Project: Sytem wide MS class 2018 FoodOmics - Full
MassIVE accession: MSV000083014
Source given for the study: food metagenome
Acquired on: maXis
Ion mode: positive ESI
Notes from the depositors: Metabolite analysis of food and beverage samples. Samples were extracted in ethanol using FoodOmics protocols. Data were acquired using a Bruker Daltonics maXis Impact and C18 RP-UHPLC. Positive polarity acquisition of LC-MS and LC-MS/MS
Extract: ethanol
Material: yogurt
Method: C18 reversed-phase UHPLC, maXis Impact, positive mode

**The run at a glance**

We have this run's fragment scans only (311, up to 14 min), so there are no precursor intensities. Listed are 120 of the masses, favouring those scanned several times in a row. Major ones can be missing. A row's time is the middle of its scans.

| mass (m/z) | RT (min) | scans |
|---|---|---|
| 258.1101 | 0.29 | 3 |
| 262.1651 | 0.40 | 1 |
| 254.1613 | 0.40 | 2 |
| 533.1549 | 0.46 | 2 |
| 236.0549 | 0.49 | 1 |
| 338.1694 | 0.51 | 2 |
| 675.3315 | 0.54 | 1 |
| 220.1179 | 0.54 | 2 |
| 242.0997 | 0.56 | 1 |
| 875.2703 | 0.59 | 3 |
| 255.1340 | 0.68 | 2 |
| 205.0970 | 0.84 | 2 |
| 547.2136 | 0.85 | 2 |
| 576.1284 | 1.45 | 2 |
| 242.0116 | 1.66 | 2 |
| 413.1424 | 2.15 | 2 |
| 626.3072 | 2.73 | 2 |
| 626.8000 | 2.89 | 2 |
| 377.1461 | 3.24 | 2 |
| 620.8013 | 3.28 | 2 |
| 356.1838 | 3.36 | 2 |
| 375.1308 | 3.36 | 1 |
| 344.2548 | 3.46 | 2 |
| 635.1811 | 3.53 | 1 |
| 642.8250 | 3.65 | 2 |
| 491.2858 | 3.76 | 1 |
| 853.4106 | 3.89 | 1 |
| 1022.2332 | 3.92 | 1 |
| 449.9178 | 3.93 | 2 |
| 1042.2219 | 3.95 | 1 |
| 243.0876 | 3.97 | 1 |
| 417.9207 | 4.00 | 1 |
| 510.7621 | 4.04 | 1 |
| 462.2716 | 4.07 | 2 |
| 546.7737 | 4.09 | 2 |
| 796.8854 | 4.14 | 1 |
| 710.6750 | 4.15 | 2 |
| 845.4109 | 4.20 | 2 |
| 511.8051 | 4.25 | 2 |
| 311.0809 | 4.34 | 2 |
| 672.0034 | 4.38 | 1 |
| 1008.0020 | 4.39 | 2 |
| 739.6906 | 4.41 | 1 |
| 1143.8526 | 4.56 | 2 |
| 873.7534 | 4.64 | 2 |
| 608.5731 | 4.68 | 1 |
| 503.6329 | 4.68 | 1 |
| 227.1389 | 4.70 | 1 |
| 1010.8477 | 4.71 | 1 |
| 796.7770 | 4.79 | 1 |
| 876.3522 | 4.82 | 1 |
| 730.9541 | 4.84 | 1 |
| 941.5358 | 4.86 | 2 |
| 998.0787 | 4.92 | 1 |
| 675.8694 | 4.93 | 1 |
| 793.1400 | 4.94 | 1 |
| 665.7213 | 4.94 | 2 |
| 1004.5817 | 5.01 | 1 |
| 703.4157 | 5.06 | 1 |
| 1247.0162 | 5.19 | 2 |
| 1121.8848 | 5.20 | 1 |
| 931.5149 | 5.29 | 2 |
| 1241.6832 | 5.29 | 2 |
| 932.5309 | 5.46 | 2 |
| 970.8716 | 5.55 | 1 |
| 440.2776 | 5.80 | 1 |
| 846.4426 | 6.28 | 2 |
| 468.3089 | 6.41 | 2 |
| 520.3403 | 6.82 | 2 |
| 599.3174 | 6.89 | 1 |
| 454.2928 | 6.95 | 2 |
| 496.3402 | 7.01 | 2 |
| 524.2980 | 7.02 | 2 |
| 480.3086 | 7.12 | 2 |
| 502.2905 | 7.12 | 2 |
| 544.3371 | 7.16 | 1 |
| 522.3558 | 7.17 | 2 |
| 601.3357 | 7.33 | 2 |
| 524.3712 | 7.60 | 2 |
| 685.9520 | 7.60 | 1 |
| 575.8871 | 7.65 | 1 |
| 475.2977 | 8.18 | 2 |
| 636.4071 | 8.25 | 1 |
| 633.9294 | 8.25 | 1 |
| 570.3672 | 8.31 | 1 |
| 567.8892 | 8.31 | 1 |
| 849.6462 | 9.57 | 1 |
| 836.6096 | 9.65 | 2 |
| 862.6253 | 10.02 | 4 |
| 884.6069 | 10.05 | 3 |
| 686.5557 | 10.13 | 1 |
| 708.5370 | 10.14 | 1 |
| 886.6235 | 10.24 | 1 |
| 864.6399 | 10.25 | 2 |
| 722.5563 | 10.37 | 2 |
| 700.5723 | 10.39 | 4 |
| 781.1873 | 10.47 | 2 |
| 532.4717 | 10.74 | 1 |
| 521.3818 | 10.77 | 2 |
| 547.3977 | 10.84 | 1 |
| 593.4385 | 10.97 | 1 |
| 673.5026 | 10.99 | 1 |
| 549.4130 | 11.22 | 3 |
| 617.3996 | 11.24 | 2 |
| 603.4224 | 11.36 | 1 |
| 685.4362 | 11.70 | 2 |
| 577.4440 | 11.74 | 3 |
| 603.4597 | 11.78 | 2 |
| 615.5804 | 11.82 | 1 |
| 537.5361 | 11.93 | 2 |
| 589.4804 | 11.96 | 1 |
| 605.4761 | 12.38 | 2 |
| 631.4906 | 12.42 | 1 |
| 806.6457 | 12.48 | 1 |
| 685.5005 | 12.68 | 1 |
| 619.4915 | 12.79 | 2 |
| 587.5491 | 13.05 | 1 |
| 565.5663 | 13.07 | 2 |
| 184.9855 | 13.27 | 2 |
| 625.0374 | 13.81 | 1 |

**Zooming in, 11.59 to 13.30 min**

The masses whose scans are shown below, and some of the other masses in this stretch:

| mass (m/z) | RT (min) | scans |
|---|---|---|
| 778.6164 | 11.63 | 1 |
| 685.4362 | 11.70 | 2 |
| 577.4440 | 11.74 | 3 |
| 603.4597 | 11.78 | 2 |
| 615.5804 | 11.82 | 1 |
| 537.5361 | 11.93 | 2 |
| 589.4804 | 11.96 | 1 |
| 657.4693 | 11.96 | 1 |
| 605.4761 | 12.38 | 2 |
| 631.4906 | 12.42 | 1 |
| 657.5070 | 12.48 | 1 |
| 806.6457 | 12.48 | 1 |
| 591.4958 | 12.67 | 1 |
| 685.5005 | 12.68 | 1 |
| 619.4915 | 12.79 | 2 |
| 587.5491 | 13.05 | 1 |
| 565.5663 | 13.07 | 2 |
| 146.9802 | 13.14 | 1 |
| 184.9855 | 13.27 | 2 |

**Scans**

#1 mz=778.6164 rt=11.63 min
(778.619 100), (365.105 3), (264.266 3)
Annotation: Likely the lipid HexCer 38:1;O2 (C44H85NO8, [M+Na]+). Another ion of the same compound would help confirm this.
Peak formulas, by exact mass:
- m/z 264.266 C16H35NNa+
- m/z 778.619 precursor

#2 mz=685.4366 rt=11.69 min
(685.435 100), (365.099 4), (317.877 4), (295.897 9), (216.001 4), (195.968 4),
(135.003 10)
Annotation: The ion is C42H63NaO4P+. Another ion of the same compound would help confirm this.

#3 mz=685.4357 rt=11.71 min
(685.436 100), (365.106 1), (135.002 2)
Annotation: The ion is C42H63NaO4P+. Another ion of the same compound would help confirm this.

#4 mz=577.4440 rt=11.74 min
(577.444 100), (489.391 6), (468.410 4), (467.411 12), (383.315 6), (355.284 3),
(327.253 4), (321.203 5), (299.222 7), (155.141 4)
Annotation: Ion formula probably C33H62NaO6+.
Peak formulas, by exact mass:
- m/z 299.222 C17H31O4+
- m/z 321.203 C17H30NaO4+
- m/z 327.253 C19H35O4+
- m/z 355.284 C21H39O4+
- m/z 383.315 C23H43O4+ (loss of C10H19NaO2)
- m/z 467.411 C29H55O4+ (loss of C4H7NaO2)
- m/z 489.391 C29H54NaO4+ (loss of C4H8O2)
- m/z 577.444 precursor

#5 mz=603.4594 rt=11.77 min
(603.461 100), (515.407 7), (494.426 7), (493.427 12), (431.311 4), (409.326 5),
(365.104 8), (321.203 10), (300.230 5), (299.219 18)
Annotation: Ion formula probably C35H64NaO6+.
Peak formulas, by exact mass:
- m/z 299.219 C15H32NaO4+
- m/z 321.203 C17H30NaO4+
- m/z 431.311 C25H44NaO4+ (loss of C10H20O2)
- m/z 493.427 C31H57O4+ (loss of C4H7NaO2)
- m/z 515.407 C31H56NaO4+ (loss of C4H8O2)
- m/z 603.461 precursor

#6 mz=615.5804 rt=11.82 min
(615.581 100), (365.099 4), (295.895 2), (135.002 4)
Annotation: Reads as inorganic or metal-containing ion. This scan alone may not settle the call.

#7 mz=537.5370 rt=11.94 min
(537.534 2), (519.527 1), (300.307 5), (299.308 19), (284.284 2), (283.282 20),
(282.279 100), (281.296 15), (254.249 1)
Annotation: [M+H]+ of C34H68N2O2; a weak lead is N-[2-(hexadecanoylamino)ethyl]hexadecanamide, CCCCCCCCCCCCCCCC(=O)NCCNC(=O)CCCCCCCCCCCCCCC or something close to it.
Peak formulas, by exact mass:
- m/z 282.279 C18H36NO+
- m/z 537.534 precursor

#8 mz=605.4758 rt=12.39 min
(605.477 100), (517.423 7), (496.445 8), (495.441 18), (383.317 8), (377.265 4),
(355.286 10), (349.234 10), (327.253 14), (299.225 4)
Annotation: Ion formula probably C35H66NaO6+.
Peak formulas, by exact mass:
- m/z 327.253 C19H35O4+
- m/z 349.234 C19H34NaO4+
- m/z 377.265 C21H38NaO4+
- m/z 383.317 C23H43O4+
- m/z 495.441 C31H59O4+ (loss of C4H7NaO2)
- m/z 605.477 precursor

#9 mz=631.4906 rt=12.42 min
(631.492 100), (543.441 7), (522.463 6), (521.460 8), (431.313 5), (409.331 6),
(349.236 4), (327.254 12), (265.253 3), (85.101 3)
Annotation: C37H68NaO6+; most likely C37H68O6 as [M+Na]+. No structure assigned.
Peak formulas, by exact mass:
- m/z 85.101 C6H13+
- m/z 265.253 C18H33O+
- m/z 327.254 C19H35O4+
- m/z 349.236 C19H34NaO4+
- m/z 409.331 C25H45O4+
- m/z 431.313 C25H44NaO4+
- m/z 543.441 C35H59O4+
- m/z 631.492 precursor

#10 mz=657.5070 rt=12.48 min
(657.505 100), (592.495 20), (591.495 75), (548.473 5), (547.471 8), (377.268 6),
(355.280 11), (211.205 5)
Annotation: C39H70NaO6+; most likely C39H70O6 as [M+Na]+. No structure assigned. Likely class: Glycerolipids.
Peak formulas, by exact mass:
- m/z 211.205 C14H27O+
- m/z 377.268 C23H37O4+
- m/z 591.495 C35H68NaO5+ (loss of C4H2O)
- m/z 657.505 precursor

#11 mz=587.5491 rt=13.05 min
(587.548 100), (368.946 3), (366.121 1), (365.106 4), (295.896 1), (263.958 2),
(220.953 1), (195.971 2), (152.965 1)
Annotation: Reads as inorganic or metal-containing ion. This scan alone may not settle the call.

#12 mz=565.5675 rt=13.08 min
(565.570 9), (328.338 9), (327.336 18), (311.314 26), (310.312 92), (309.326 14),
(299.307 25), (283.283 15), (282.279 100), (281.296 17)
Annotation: [M+H]+ of C36H72N2O2; probably N-[2-(hexadecanoylamino)ethyl]octadecanamide, CCCCCCCCCCCCCCCCCC(=O)NCCNC(=O)CCCCCCCCCCCCCCC or a near isomer.

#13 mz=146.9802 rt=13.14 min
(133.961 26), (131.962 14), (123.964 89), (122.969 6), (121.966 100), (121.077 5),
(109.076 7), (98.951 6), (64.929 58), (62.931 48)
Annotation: Reads as inorganic or metal-containing ion.

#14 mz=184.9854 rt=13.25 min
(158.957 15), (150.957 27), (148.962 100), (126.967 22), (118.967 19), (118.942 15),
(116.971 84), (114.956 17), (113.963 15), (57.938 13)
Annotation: Reads as inorganic or metal-containing ion.

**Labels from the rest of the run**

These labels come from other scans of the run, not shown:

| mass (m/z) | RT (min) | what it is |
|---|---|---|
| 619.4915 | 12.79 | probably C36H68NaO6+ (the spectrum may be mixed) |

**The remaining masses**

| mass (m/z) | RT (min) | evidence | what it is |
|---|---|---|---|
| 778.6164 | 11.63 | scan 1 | likely HexCer 38:1;O2, C44H85NO8 [M+Na]+ |
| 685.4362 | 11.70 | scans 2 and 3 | probably C42H63NaO4P+ |
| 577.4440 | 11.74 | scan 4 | tentatively C33H62NaO6+ |
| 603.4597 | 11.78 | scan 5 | tentatively C35H64NaO6+ |
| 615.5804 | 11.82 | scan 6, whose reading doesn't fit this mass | unknown |
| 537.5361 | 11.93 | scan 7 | tentatively N-[2-(hexadecanoylamino)ethyl]hexadecanamide or an isomer, C34H68N2O2 [M+H]+, usually a lab contaminant |
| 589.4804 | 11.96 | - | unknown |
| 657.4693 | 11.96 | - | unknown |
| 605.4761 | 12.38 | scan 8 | tentatively C35H66NaO6+ |
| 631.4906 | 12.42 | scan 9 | probably C37H68O6 [M+Na]+ |
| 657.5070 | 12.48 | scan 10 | probably C39H70O6 [M+Na]+ |
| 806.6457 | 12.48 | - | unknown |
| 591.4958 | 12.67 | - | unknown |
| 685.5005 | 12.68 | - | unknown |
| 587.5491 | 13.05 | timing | probably [M+Na]+ of the molecule that gives 565.5663 (likely N-[2-(hexadecanoylamino)ethyl]octadecanamide or an isomer), usually a lab contaminant |
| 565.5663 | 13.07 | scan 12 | likely N-[2-(hexadecanoylamino)ethyl]octadecanamide or an isomer, C36H72N2O2 [M+H]+, usually a lab contaminant |
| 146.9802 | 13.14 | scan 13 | probably an inorganic or metal-containing ion |
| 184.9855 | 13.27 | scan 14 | probably an inorganic or metal-containing ion |

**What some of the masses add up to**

- At 13.07 min, 2 masses probably come from one molecule, likely N-[2-(hexadecanoylamino)ethyl]octadecanamide or an isomer (C36H72N2O2), usually a lab contaminant: 565.5663 [M+H]+ and 587.5491 [M+Na]+.